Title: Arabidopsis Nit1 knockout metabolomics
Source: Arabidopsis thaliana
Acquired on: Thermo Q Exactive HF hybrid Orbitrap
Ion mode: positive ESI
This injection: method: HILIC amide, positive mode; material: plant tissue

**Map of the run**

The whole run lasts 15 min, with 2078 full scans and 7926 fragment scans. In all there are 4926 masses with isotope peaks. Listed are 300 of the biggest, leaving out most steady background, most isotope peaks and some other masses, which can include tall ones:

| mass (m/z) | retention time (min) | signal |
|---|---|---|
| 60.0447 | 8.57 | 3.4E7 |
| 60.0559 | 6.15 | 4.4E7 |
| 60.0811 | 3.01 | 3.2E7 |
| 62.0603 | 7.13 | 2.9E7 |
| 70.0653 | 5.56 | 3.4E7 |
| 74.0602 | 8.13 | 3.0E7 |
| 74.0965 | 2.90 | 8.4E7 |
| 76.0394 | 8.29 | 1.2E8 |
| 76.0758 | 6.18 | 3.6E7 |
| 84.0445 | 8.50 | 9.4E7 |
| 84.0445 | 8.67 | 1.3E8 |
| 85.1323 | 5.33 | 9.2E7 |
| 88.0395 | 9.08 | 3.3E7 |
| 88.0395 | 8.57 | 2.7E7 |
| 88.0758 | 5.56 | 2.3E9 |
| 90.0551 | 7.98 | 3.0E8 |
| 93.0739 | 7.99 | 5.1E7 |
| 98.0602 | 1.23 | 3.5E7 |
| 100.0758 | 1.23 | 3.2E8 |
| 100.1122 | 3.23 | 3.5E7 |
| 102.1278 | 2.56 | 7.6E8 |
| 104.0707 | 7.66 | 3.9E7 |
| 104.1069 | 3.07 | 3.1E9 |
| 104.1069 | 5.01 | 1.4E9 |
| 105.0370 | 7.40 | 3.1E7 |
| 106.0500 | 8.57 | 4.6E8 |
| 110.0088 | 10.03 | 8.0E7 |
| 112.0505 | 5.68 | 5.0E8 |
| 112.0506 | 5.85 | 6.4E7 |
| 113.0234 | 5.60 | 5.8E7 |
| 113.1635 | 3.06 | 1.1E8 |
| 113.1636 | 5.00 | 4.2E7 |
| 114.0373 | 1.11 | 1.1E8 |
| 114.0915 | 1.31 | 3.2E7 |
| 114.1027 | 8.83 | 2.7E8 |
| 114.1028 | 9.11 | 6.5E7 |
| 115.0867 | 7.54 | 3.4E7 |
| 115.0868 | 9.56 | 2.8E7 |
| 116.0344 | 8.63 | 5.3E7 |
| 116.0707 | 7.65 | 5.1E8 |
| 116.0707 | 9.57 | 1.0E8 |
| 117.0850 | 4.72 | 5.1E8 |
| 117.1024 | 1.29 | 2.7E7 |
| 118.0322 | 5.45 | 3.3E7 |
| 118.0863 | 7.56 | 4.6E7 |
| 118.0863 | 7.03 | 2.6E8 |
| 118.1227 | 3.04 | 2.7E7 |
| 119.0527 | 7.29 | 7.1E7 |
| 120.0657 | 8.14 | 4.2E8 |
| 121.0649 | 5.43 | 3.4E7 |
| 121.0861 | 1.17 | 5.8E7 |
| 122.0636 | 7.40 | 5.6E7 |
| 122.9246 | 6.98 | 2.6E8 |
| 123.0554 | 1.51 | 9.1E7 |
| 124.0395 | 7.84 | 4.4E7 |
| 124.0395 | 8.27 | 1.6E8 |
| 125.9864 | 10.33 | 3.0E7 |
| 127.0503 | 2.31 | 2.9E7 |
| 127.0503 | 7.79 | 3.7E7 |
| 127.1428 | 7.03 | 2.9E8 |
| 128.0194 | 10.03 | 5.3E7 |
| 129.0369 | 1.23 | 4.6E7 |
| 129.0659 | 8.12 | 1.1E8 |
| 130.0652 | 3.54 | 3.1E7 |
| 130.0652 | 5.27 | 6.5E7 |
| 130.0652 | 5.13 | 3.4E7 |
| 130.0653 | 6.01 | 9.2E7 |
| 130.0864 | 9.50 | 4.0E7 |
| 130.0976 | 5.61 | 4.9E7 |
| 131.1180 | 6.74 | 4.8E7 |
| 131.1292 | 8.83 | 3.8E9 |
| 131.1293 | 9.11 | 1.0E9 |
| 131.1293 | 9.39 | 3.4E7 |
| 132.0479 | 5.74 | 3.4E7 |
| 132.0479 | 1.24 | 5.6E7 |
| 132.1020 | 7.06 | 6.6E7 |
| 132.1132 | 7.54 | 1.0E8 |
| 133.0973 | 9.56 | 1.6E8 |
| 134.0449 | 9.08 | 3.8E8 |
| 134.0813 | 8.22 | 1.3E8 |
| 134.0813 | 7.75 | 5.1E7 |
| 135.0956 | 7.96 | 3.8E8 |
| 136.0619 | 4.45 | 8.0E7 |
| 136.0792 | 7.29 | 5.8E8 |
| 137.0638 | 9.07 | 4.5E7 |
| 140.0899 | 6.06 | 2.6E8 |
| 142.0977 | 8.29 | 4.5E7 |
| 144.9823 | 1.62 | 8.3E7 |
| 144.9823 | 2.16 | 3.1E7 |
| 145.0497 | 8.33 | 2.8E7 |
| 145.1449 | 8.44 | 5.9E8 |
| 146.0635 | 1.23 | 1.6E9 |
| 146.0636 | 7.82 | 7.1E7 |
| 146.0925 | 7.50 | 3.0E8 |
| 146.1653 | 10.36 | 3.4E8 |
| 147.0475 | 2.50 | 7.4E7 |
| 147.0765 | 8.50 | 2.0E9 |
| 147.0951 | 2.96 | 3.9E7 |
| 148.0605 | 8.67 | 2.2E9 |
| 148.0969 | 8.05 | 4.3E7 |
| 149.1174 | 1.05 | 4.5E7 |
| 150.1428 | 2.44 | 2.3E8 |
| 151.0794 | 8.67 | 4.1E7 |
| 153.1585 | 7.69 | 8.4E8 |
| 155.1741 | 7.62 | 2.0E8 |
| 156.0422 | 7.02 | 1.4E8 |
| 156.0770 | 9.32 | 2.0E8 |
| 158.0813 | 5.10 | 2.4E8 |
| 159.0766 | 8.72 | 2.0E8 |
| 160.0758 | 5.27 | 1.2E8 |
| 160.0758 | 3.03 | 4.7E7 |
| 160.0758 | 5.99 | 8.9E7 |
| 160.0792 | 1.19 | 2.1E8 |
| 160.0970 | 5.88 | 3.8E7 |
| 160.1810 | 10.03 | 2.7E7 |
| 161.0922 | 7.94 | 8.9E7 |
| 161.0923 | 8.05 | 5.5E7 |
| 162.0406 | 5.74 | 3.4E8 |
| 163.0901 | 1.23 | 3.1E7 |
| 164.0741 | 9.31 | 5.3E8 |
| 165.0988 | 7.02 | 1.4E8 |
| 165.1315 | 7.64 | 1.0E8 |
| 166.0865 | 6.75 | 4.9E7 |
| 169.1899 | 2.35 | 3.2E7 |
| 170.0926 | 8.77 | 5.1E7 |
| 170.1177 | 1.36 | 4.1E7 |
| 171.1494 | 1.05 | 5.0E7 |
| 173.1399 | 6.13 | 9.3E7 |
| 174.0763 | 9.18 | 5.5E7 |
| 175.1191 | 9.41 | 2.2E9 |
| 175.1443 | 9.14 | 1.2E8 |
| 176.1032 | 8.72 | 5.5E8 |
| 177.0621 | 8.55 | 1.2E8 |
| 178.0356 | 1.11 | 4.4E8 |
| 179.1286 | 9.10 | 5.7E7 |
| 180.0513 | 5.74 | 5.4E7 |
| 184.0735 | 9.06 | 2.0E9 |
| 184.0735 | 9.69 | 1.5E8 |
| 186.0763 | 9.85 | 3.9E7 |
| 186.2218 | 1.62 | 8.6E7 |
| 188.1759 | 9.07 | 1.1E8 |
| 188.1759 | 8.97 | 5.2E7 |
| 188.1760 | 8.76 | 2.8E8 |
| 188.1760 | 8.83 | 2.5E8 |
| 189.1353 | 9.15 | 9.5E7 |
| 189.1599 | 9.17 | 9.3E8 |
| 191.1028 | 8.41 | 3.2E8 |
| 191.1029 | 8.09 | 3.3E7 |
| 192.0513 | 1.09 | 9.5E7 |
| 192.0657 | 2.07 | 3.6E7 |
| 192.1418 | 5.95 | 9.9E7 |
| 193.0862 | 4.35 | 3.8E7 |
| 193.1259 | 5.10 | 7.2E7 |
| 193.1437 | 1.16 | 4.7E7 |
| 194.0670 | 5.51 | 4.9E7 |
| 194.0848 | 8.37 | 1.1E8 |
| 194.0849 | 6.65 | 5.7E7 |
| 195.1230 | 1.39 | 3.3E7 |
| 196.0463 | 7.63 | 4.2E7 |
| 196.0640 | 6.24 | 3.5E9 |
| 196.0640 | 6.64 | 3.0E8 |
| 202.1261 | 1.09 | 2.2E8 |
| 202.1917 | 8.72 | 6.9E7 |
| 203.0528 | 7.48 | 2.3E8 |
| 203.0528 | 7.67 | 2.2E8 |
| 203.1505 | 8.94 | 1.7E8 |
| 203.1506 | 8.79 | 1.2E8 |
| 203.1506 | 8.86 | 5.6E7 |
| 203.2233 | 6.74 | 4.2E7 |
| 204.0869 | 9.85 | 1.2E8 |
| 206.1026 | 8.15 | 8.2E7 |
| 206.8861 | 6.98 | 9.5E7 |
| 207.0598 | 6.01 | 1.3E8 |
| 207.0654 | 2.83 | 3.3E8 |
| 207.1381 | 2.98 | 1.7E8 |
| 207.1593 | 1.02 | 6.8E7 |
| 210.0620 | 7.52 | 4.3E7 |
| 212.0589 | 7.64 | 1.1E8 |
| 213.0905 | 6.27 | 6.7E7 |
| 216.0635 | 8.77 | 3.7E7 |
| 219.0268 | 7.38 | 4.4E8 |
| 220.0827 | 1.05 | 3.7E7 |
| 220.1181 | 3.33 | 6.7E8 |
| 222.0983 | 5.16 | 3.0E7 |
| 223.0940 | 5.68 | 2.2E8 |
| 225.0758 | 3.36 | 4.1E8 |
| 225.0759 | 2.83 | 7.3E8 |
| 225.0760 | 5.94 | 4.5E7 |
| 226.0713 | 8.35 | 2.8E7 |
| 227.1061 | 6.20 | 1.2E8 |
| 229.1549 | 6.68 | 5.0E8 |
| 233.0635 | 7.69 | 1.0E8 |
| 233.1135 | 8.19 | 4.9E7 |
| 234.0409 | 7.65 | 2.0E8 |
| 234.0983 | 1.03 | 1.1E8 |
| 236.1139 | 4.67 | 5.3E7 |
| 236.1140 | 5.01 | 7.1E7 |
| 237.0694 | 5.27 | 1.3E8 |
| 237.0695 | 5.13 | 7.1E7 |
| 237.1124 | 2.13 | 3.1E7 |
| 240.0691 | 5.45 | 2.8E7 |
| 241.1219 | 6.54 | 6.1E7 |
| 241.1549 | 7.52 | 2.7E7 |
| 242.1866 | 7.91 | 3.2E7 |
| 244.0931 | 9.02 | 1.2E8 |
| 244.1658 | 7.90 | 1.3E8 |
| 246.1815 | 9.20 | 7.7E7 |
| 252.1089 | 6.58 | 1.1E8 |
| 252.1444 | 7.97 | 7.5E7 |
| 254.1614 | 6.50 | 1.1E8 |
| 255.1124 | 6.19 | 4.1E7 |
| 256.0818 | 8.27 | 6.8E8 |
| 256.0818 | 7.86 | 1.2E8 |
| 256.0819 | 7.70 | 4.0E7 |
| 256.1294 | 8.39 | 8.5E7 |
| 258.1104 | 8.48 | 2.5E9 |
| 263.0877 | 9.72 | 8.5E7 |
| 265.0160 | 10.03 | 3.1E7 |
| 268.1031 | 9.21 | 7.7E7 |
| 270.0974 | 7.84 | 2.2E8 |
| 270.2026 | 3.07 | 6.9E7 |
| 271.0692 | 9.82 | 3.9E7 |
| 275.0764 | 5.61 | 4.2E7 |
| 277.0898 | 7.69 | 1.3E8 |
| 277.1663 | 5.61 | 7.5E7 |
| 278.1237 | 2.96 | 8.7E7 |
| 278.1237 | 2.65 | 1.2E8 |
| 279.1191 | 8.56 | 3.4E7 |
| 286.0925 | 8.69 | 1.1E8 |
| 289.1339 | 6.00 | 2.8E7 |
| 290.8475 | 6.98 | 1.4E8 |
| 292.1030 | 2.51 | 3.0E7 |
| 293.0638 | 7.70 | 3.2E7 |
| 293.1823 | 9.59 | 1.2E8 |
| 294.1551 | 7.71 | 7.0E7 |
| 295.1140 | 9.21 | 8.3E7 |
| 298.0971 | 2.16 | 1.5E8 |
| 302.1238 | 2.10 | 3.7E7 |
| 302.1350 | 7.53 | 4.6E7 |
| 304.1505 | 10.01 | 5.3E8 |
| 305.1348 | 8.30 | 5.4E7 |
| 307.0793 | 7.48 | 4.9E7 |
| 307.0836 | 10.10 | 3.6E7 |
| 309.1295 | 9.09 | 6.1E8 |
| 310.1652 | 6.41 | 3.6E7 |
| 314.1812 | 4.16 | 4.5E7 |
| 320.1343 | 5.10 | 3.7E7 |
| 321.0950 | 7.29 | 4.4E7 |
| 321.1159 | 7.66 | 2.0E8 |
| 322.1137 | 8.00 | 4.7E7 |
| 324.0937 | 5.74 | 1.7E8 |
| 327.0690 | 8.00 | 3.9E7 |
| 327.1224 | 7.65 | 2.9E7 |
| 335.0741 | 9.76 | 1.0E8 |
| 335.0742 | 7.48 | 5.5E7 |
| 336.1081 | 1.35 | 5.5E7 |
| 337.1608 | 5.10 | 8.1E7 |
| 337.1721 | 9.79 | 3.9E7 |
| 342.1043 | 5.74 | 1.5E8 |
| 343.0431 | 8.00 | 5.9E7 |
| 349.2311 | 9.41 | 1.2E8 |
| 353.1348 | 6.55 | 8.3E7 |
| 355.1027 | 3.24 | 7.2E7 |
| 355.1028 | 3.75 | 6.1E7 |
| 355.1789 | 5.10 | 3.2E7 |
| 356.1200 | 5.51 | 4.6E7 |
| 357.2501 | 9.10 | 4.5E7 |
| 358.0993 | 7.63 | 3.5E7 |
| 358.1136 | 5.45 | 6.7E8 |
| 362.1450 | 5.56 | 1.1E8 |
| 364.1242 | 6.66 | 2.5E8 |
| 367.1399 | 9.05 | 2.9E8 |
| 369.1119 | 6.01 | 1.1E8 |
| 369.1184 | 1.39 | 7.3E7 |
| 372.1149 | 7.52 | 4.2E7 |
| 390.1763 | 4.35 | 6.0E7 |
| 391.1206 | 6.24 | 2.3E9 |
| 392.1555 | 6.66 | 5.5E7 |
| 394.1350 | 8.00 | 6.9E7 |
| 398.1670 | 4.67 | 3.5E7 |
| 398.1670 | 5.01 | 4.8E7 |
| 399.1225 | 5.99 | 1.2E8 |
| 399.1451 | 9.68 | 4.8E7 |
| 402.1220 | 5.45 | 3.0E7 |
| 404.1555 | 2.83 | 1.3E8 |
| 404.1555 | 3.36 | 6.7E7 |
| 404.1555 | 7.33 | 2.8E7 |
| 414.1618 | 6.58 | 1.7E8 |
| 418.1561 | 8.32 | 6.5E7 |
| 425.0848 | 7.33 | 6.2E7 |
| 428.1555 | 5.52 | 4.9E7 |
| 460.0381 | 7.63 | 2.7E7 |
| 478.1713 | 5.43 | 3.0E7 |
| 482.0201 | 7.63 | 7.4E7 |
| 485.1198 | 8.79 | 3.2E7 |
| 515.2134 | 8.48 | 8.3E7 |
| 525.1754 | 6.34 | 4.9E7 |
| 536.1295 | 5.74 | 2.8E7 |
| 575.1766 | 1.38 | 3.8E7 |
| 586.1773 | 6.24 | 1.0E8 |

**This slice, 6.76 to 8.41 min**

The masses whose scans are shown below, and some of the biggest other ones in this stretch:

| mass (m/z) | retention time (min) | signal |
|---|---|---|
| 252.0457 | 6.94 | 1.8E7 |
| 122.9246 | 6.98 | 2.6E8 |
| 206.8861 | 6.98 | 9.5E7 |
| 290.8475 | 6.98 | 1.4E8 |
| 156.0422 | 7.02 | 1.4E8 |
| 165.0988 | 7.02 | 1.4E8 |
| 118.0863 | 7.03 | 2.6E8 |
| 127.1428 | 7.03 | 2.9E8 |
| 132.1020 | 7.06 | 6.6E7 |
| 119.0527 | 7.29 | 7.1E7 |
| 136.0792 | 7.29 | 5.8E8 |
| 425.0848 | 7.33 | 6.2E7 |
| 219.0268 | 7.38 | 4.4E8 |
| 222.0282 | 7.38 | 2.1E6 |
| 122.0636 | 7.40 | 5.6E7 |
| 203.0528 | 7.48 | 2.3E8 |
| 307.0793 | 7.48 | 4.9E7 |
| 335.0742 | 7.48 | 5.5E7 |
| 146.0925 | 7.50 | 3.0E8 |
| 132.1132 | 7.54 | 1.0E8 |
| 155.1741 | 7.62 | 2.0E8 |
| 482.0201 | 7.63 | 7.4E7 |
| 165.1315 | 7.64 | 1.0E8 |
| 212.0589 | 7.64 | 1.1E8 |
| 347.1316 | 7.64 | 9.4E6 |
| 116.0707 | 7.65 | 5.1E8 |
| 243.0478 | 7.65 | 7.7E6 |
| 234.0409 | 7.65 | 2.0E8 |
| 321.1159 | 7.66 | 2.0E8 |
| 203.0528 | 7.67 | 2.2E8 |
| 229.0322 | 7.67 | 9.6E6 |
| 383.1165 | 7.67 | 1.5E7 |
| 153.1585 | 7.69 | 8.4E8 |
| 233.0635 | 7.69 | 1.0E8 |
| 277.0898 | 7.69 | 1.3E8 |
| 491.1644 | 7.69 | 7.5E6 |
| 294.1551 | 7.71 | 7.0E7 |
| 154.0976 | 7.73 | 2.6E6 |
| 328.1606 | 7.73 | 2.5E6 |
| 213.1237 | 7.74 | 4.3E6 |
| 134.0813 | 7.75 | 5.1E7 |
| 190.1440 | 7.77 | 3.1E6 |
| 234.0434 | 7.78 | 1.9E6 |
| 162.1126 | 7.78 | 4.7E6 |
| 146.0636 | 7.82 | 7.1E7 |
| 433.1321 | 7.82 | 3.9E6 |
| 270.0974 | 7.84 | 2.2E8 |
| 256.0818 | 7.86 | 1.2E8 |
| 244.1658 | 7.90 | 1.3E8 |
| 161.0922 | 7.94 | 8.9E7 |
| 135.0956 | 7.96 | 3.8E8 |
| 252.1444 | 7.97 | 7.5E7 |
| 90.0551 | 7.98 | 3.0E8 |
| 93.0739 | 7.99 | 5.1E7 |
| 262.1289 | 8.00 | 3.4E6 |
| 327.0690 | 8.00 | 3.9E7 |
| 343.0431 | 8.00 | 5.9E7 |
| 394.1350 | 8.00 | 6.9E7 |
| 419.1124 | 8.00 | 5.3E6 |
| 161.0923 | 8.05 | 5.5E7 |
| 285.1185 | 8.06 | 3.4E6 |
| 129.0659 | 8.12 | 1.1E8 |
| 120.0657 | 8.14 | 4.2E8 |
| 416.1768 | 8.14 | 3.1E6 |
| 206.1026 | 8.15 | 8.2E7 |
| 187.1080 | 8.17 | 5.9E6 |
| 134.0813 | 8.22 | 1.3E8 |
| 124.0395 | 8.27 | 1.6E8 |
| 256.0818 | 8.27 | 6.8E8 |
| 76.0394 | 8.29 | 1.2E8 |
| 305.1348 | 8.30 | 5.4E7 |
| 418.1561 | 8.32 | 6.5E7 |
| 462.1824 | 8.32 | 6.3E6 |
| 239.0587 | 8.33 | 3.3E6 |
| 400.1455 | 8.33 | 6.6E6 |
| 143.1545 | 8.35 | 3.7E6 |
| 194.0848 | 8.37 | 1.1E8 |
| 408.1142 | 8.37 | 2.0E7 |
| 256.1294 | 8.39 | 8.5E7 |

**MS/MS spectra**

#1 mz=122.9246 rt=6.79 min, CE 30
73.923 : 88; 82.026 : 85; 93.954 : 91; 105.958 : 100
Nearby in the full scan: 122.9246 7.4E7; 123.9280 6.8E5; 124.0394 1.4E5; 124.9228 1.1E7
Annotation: Reads as inorganic or metal-containing ion.

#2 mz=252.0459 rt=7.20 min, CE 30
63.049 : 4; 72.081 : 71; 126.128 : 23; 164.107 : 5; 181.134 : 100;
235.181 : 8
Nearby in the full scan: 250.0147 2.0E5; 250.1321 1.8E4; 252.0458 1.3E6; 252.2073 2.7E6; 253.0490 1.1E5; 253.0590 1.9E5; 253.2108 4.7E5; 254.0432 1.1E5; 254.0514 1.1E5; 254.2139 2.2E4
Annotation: No confident formula. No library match. The spectrum may be mixed.

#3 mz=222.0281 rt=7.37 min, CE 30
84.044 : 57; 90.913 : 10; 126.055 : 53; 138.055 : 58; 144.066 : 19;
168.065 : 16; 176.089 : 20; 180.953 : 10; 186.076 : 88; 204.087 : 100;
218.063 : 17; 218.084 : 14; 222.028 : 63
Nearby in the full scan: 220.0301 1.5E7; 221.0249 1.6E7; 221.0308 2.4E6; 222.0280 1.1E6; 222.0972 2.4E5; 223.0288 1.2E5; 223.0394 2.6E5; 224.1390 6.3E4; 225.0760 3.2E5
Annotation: Low-mass fragments fit 84.044 C4H6NO+. No confident formula. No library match.

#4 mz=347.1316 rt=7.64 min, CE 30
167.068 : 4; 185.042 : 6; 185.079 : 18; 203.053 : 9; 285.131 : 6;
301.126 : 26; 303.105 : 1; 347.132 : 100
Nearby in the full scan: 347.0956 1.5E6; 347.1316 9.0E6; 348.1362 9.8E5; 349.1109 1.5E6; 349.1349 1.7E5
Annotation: Ion C13H24NaO9+, likely [M+Na]+ of C13H24O9; structure open.
Peaks: 347.132: precursor | 303.105: C11H20NaO8+ (C2H4O lost) | 301.126: C12H22NaO7+ (CH2O2 lost) | 285.131: C12H22NaO6+ (CH2O3 lost) | 203.053: C6H12NaO6+ | 185.079: C7H14NaO4+ | 185.042: C6H10NaO5+ | 167.068: C7H12NaO3+
Ranked candidates for C13H24O9 [M+Na]+: O=C(O)C(O)CCCCCOC1OC(CO)C(O)C(O)C1O (in silico), p=11% | something else, p=89%

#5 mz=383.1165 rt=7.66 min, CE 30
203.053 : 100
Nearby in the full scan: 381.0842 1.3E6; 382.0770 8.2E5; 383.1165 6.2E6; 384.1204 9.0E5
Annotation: Best ion formula, uncertain: C12H24NaO12+. This scan alone may not settle the call.
Peaks: 203.053: C6H12NaO6+

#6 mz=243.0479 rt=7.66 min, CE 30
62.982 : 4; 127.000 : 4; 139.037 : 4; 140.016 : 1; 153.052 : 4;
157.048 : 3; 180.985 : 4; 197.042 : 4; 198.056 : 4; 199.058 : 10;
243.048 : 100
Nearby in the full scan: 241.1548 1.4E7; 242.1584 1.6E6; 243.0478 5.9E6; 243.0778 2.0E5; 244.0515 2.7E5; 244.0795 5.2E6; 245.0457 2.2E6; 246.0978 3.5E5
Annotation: Ion C8H12NaO7+, likely [M+Na]+ of C8H12O7; structure open.
Peaks: 243.048: precursor | 199.058: C7H12NaO5+ (CO2 lost) | 197.042: C7H10NaO5+ (CH2O2 lost) | 157.048: C5H10NaO4+ (C3H2O3 lost) | 153.052: C6H10NaO3+ (C2H2O4 lost) | 139.037: C5H8NaO3+ | 127.000: C3H4NaO4+

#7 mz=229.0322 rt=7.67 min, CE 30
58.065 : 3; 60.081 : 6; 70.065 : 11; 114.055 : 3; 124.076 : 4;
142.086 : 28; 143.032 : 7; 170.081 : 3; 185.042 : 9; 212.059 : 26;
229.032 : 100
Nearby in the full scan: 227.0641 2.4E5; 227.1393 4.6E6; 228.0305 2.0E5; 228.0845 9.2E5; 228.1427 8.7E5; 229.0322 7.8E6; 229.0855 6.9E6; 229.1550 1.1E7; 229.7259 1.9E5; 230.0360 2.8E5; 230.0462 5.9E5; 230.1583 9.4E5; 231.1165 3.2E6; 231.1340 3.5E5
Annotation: Losses from the precursor: CO2 to 185.042. No confident formula. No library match. The spectrum may be mixed.

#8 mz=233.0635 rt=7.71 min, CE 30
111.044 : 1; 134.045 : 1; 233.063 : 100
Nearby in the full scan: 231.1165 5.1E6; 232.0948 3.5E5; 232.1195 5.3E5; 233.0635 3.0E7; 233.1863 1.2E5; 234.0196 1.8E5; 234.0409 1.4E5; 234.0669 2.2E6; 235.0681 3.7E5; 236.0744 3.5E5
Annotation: Ion C7H14NaO7+, likely [M+Na]+ of C7H14O7; structure open. Another ion of the same compound would help confirm this.
Peaks: 233.063: precursor | 111.044: C6H7O2+

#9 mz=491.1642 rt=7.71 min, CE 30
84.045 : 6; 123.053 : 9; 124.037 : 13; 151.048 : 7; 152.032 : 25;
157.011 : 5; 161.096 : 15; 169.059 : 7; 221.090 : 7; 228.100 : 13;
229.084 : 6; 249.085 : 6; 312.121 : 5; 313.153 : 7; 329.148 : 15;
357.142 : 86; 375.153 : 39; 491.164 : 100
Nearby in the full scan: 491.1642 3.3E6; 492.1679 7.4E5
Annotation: Ion C21H28N2NaO10+, likely [M+Na]+ of C21H28N2O10; structure open. Likely class: Carboxylic acids and derivatives.
Peaks: 491.164: precursor | 375.153: C17H24N2NaO6+ | 357.142: C17H22N2NaO5+ | 329.148: C16H22N2NaO4+ | 313.153: C16H22N2NaO3+ | 312.121: C16H19NNaO4+ | 249.085: C10H14N2NaO4+ | 229.084: C12H14NaO3+ | 228.100: C12H15NNaO2+ | 221.090: C9H14N2NaO3+ | 169.059: C5H10N2NaO3+ | 161.096: C11H13O+ | 157.011: C4H6NaO5+ | 152.032: C5H7NNaO3+ | 151.048: C5H8N2NaO2+ | 124.037: C4H7NNaO2+ | 123.053: C4H8N2NaO+ | 84.045: C4H6NO+

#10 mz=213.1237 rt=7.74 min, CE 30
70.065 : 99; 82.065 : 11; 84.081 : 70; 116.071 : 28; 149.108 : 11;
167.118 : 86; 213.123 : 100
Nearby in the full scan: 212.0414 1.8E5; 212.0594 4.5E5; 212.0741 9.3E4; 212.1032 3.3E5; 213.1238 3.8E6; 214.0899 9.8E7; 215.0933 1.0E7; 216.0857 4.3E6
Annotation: Ion C10H17N2O3+, likely [M+H]+ of C10H16N2O3; structure open. Likely class: Carboxylic acids and derivatives.
Peaks: 213.123: precursor | 167.118: C9H15N2O+ (CH2O2 lost) | 149.108: C9H13N2+ (CH2O2 + H2O lost) | 116.071: C5H10NO2+ (C5H7NO lost) | 84.081: C5H10N+ | 82.065: C5H8N+ | 70.065: C4H8N+
Ranked candidates for C10H16N2O3 [M+H]+: Pro-Pro, O=C(O)C1CCCN1C(=O)C1CCCN1, p=34% | something else, p=66%

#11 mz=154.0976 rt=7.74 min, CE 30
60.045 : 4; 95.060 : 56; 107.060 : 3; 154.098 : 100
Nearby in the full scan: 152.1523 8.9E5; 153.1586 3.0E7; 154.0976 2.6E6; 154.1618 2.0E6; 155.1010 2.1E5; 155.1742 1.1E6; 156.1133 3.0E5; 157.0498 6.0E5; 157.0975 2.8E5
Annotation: Ion C7H12N3O+, likely [M+H]+ of C7H11N3O; structure open.
Peaks: 154.098: precursor | 107.060: C6H7N2+ (CH5NO lost) | 95.060: C5H7N2+ (C2H5NO lost) | 60.045: C2H6NO+ (C5H6N2 lost)
Ranked candidates for C7H11N3O [M+H]+: 4,5,6,7-tetrahydro-3H-imidazo[4,5-c]pyridin-6-ylmethanol, OCC1Cc2nc[nH]c2CN1, p=38% | OCN1CCc2nc[nH]c2C1 (in silico), p=7% | something else, p=55%

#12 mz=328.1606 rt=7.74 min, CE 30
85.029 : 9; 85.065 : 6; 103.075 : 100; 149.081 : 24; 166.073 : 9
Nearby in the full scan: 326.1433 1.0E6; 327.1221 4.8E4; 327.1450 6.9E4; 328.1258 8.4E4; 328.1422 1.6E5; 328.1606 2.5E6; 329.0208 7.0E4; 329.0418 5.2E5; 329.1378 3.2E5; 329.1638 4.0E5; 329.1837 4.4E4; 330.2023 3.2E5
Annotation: Ion C12H26NO9+, likely [M+NH4]+ of C12H22O9; structure open.
Peaks: 149.081: C6H13O4+ | 103.075: C5H11O2+ | 85.065: C5H9O+ | 85.029: C4H5O2+

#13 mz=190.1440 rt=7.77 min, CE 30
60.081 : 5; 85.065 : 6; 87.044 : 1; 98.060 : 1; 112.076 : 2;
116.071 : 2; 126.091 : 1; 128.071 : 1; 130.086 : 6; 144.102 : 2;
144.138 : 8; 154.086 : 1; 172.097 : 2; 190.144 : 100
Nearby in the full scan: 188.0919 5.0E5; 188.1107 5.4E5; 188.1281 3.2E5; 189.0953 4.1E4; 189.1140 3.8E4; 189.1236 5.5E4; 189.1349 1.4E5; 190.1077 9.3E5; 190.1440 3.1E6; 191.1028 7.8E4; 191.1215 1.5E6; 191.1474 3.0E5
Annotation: Ion formula C9H20NO3+; adduct and structure open.
Peaks: 190.144: precursor | 144.138: C8H18NO+ (CH2O2 lost) | 144.102: C7H14NO2+ (C2H6O lost) | 130.086: C6H12NO2+ (C3H8O lost) | 128.071: C6H10NO2+ | 126.091: C7H12NO+ | 116.071: C5H10NO2+ (C4H10O lost) | 112.076: C6H10NO+ | 98.060: C5H8NO+ | 87.044: C4H7O2+ | 85.065: C5H9O+ | 60.081: C3H10N+

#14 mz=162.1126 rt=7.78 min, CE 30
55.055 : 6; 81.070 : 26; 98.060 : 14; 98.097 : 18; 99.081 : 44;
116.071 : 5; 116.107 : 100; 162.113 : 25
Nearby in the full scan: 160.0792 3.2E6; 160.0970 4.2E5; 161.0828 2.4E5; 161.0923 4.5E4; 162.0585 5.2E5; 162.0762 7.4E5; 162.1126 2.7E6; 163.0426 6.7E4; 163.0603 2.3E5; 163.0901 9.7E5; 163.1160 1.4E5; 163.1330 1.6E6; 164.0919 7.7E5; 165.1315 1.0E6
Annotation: Ion formula C7H16NO3+; adduct and structure open. Likely class: Carboxylic acids and derivatives.
Peaks: 162.113: precursor | 116.107: C6H14NO+ (CH2O2 lost) | 116.071: C5H10NO2+ (C2H6O lost) | 99.081: C6H11O+ (CH5NO2 lost) | 98.097: C6H12N+ (CH2O2 + H2O lost) | 98.060: C5H8NO+ | 81.070: C6H9+ | 55.055: C4H7+

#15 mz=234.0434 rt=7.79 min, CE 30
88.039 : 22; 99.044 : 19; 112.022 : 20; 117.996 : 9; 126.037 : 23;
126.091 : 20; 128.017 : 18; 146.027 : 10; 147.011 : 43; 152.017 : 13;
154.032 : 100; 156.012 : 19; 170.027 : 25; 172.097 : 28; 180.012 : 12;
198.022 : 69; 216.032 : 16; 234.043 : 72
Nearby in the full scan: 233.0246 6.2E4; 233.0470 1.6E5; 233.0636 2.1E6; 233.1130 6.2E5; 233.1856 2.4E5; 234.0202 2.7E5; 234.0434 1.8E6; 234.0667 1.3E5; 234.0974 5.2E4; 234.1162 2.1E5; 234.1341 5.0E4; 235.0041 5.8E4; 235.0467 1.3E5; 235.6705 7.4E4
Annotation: Ion formula C8H12NO5S+; adduct and structure open.
Peaks: 234.043: precursor | 216.032: C8H10NO4S+ (H2O lost) | 198.022: C8H8NO3S+ (2 H2O lost) | 180.012: C8H6NO2S+ (3 H2O lost) | 170.027: C7H8NO2S+ (CH2O2 + H2O lost) | 156.012: C6H6NO2S+ (C2H6O3 lost) | 154.032: C7H8NOS+ (CH4O4 lost) | 152.017: C7H6NOS+ | 147.011: C5H7O3S+ (C3H5NO2 lost) | 146.027: C5H8NO2S+ (C3H4O3 lost) | 128.017: C5H6NOS+ | 126.091: C7H12NO+ | 126.037: C6H8NS+ | 117.996: C3H4NO2S+ | 112.022: C5H6NS+ | 99.044: C5H7O2+ | 88.039: C3H6NO2+

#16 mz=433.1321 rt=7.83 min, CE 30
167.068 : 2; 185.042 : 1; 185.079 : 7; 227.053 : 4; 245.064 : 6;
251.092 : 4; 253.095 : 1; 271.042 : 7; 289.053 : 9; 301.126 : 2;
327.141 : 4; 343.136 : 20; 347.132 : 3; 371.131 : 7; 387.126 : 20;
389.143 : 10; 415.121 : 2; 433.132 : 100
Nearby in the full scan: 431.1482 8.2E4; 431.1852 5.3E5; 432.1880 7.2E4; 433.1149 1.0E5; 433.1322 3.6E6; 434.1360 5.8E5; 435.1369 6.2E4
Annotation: Ion C16H26NaO12+, likely [M+Na]+ of C16H26O12; structure open.
Peaks: 433.132: precursor | 415.121: C16H24NaO11+ (H2O lost) | 389.143: C15H26NaO10+ (CO2 lost) | 387.126: C15H24NaO10+ (CH2O2 lost) | 371.131: C15H24NaO9+ (CH2O3 lost) | 347.132: C13H24NaO9+ (C3H2O3 lost) | 343.136: C14H24NaO8+ (C2H2O4 lost) | 327.141: C14H24NaO7+ | 301.126: C12H22NaO7+ | 289.053: C9H14NaO9+ | 271.042: C9H12NaO8+ | 251.092: C13H15O5+ | 245.064: C8H14NaO7+ | 227.053: C8H12NaO6+ | 185.079: C7H14NaO4+ | 185.042: C6H10NaO5+ | 167.068: C7H12NaO3+

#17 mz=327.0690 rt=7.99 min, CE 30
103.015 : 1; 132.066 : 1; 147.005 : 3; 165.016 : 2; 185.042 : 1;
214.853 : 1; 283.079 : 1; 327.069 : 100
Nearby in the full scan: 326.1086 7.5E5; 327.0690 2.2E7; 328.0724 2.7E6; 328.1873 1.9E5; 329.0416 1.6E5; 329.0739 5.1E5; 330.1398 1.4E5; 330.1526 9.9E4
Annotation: Ion C12H16NaO9+, likely [M+Na]+ of C12H16O9; structure open.
Peaks: 327.069: precursor | 283.079: C11H16NaO7+ (CO2 lost) | 185.042: C6H10NaO5+ | 165.016: C6H6NaO4+ | 147.005: C6H4NaO3+ | 103.015: C5H4NaO+
Ranked candidates for C12H16O9 [M+Na]+: O=C(O)c1ccc(COC2OC(CO)C(O)C(O)C2O)o1 (in silico), p=10% | O=c1ccoc(CO)c1OC1OC(CO)C(O)C(O)C1O, p=4% | O=c1ccoc(COC2OC(CO)C(O)C(O)C2O)c1O (in silico), p=4% | something else, p=82%

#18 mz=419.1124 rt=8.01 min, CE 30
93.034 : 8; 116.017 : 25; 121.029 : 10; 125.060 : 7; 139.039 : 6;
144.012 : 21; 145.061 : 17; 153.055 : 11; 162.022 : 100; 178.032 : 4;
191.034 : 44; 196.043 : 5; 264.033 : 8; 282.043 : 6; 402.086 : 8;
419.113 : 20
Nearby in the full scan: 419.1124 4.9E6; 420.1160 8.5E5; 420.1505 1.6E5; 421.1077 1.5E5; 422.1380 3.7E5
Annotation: C16H23N2O9S+ fits the precursor's mass; [M+H]+ of C16H22N2O9S. Structure not assigned.
Peaks: 419.113: precursor | 402.086: C16H20NO9S+ (NH3 lost) | 282.043: C12H12NO5S+ | 196.043: C9H10NO2S+ | 191.034: C10H7O4+ | 178.032: C9H8NOS+ | 162.022: C5H8NO3S+ | 153.055: C8H9O3+ | 145.061: C5H9N2O3+ | 144.012: C5H6NO2S+ | 139.039: C7H7O3+ | 125.060: C7H9O2+ | 121.029: C7H5O2+ | 116.017: C4H6NOS+ | 93.034: C6H5O+

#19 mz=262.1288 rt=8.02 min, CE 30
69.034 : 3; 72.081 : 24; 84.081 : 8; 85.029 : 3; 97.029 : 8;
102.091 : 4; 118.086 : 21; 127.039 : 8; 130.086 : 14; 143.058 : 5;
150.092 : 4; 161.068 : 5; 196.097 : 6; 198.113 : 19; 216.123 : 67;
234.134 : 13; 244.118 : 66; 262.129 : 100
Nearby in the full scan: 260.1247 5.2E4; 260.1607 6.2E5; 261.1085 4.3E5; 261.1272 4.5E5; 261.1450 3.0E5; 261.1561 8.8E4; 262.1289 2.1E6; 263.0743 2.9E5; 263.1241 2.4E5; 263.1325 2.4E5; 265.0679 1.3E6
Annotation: Ion formula C11H20NO6+; adduct and structure open. Likely class: Carboxylic acids and derivatives.
Peaks: 262.129: precursor | 244.118: C11H18NO5+ (H2O lost) | 234.134: C10H20NO5+ (CO lost) | 216.123: C10H18NO4+ (CH2O2 lost) | 198.113: C10H16NO3+ (CH2O2 + H2O lost) | 196.097: C10H14NO3+ | 150.092: C9H12NO+ | 130.086: C6H12NO2+ | 127.039: C6H7O3+ | 118.086: C5H12NO2+ | 102.091: C5H12NO+ | 97.029: C5H5O2+ | 85.029: C4H5O2+ | 84.081: C5H10N+ | 72.081: C4H10N+ | 69.034: C4H5O+

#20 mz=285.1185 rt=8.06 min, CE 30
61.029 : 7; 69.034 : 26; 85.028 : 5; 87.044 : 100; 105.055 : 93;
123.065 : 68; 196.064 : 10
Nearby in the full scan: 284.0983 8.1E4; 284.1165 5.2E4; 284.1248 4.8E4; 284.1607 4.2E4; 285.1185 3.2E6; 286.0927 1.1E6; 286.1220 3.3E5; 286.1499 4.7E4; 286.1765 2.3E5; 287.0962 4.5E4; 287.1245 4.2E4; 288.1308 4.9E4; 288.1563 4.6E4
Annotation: Ion C10H21O9+, likely [M+H]+ of C10H20O9; structure open.
Peaks: 123.065: C4H11O4+ | 105.055: C4H9O3+ | 87.044: C4H7O2+ | 85.028: C4H5O2+ | 69.034: C4H5O+ | 61.029: C2H5O2+
Ranked candidates for C10H20O9 [M+H]+: 1-o-beta-d-mannopyranosyl-d-erythritol, OCC(O)C(O)COC1OC(CO)C(O)C(O)C1O, p=18% | OCC(O)C(CO)OC1OC(CO)C(O)C(O)C1O, p=7% | OCC1OC(OCC(O)(CO)CO)C(O)C(O)C1O, p=5% | something else, p=70%

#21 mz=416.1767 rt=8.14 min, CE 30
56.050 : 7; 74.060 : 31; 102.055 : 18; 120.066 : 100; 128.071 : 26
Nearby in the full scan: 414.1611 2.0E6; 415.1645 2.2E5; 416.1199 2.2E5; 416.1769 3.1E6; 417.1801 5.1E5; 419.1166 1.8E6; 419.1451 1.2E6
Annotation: The ion is best explained as C15H30NO12+.

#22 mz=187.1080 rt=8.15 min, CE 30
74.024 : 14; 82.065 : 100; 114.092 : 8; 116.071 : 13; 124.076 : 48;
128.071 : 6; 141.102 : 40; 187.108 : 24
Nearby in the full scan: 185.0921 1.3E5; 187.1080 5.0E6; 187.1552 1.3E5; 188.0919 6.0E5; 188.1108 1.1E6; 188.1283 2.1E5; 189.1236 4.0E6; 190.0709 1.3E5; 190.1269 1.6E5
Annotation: Ion formula C8H15N2O3+; adduct and structure open. Likely class: Carboxylic acids and derivatives.
Peaks: 187.108: precursor | 141.102: C7H13N2O+ (CH2O2 lost) | 128.071: C6H10NO2+ (C2H5NO lost) | 124.076: C7H10NO+ (CH5NO2 lost) | 116.071: C5H10NO2+ (C3H5NO lost) | 114.092: C6H12NO+ (C2H3NO2 lost) | 82.065: C5H8N+ | 74.024: C2H4NO2+

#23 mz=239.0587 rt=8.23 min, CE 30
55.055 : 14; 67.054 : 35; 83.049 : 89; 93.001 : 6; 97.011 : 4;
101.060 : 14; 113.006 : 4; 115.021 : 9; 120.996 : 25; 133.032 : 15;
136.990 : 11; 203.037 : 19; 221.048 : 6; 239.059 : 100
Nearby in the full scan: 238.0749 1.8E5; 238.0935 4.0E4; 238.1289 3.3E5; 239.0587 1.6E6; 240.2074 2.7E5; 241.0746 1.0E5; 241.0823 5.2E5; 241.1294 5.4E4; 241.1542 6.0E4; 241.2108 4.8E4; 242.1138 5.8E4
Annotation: Ion C8H15O6S+, likely [M+H]+ of C8H14O6S; structure open.
Peaks: 239.059: precursor | 221.048: C8H13O5S+ (H2O lost) | 203.037: C8H11O4S+ (2 H2O lost) | 136.990: C3H5O4S+ | 133.032: C5H9O2S+ | 120.996: C3H5O3S+ | 115.021: C5H7OS+ | 113.006: C5H5OS+ | 101.060: C5H9O2+ | 97.011: C5H5S+ | 93.001: C2H5O2S+ | 83.049: C5H7O+ | 67.054: C5H7+ | 55.055: C4H7+

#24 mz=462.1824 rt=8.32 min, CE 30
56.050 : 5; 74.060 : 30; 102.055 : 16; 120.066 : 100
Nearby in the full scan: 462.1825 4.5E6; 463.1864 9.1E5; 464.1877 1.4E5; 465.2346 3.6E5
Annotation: The ion is best explained as C16H32NO14+.

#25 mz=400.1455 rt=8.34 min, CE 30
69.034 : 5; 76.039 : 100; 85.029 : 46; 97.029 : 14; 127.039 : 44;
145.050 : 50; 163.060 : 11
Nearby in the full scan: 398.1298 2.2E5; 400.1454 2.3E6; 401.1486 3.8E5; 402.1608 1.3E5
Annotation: Ion C14H26NO12+, likely [M+H]+ of C14H25NO12; structure open.
Peaks: 163.060: C6H11O5+ | 145.050: C6H9O4+ | 127.039: C6H7O3+ | 97.029: C5H5O2+ | 85.029: C4H5O2+ | 76.039: C2H6NO2+ | 69.034: C4H5O+

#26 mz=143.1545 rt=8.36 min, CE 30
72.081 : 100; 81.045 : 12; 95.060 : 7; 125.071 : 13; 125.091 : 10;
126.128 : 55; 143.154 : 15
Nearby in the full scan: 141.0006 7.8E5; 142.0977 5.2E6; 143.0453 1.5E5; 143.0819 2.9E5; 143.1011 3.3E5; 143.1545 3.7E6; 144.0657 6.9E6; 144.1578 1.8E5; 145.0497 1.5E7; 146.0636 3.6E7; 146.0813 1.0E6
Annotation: Ion formula C8H19N2+; adduct and structure open.
Peaks: 143.154: precursor | 126.128: C8H16N+ (NH3 lost) | 72.081: C4H10N+ (C4H9N lost)

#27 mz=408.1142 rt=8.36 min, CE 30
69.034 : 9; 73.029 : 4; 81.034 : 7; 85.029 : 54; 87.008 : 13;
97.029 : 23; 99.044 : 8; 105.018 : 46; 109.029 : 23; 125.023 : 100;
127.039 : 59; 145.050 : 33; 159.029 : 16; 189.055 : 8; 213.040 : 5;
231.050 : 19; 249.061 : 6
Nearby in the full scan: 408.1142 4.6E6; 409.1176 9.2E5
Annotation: Ion formula C15H22NO12+; adduct and structure open.
Peaks: 249.061: C9H13O8+ | 231.050: C9H11O7+ | 213.040: C9H9O6+ | 189.055: C11H9O3+ | 159.029: C6H7O5+ | 145.050: C6H9O4+ | 127.039: C6H7O3+ | 125.023: C6H5O3+ | 109.029: C6H5O2+ | 105.018: C3H5O4+ | 99.044: C5H7O2+ | 97.029: C5H5O2+ | 87.008: C3H3O3+ | 85.029: C4H5O2+ | 81.034: C5H5O+ | 73.029: C3H5O2+ | 69.034: C4H5O+

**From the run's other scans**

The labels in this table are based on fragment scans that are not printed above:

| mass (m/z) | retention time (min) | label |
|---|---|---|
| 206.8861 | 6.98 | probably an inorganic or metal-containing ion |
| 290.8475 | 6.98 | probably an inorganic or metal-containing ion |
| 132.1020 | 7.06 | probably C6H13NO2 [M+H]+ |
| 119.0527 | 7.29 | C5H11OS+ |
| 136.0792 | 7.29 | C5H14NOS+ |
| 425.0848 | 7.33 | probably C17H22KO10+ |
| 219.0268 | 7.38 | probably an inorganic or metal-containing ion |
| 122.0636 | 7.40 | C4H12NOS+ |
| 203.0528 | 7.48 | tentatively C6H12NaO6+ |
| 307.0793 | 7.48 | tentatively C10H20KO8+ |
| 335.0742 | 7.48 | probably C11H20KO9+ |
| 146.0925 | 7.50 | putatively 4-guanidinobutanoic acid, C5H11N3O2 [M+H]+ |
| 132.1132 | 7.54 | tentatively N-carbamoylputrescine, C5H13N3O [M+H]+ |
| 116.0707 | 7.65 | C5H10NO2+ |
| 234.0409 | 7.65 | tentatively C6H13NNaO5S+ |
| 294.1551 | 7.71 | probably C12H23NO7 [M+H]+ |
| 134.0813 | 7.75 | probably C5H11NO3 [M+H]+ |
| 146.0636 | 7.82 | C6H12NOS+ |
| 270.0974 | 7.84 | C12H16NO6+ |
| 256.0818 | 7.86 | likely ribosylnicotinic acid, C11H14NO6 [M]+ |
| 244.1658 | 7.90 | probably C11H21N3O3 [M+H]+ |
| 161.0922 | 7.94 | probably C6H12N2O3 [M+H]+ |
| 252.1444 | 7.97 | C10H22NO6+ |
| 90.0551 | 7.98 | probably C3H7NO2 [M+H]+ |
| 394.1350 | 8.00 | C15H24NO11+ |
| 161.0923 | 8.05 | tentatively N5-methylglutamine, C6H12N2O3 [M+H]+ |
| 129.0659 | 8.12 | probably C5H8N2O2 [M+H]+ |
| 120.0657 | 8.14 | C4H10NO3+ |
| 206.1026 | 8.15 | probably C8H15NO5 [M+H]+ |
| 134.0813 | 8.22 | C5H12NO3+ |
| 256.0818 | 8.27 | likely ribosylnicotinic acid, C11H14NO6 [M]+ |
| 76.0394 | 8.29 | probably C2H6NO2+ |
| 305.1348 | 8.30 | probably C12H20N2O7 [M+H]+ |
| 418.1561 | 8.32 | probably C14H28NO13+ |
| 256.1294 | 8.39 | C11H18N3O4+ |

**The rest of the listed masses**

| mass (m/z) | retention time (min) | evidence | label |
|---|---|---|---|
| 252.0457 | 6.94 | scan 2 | no label |
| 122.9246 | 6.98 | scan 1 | probably an inorganic or metal-containing ion |
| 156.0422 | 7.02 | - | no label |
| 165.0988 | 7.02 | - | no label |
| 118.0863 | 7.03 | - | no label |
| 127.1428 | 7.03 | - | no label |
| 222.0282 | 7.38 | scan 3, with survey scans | probably an isotope peak of 219.0268 |
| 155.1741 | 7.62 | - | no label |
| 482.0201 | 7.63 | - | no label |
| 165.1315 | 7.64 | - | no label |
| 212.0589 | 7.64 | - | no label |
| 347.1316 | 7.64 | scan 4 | probably C13H24O9 [M+Na]+ |
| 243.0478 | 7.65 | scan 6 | probably C8H12O7 [M+Na]+ |
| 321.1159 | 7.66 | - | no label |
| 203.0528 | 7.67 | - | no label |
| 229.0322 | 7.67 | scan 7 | no label |
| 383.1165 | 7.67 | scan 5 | tentatively C12H24NaO12+ |
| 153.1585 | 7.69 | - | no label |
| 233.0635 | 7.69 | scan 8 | probably C7H14O7 [M+Na]+ |
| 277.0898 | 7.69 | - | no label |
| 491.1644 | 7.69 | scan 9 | probably C21H28N2O10 [M+Na]+ |
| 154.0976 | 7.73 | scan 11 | probably C7H11N3O [M+H]+ |
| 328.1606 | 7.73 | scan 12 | probably C12H22O9 [M+NH4]+ |
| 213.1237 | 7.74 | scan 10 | probably C10H16N2O3 [M+H]+ |
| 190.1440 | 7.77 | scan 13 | C9H20NO3+ |
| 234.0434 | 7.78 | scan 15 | C8H12NO5S+ |
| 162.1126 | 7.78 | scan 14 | C7H16NO3+ |
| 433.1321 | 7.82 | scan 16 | probably C16H26O12 [M+Na]+ |
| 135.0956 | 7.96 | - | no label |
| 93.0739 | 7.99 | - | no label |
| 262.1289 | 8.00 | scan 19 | C11H20NO6+ |
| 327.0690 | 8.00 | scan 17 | probably C12H16O9 [M+Na]+ |
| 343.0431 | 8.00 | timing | probably [M+K]+ of the molecule that gives 327.0690 (C12H16O9) |
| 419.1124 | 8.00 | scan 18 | probably C16H22N2O9S [M+H]+ |
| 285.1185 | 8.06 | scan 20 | probably C10H20O9 [M+H]+ |
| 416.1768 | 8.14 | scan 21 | C15H30NO12+ |
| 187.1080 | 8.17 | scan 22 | C8H15N2O3+ |
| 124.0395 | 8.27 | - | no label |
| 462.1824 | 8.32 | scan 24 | C16H32NO14+ |
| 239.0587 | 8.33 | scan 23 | probably C8H14O6S [M+H]+ |
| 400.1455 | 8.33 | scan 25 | probably C14H25NO12 [M+H]+ |
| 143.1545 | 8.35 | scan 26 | C8H19N2+ |
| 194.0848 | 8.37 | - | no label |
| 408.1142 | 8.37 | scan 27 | C15H22NO12+ |

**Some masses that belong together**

- At 8.00 min, 2 masses probably come from one molecule, C12H16O9: 327.0690 [M+Na]+ and 343.0431 [M+K]+.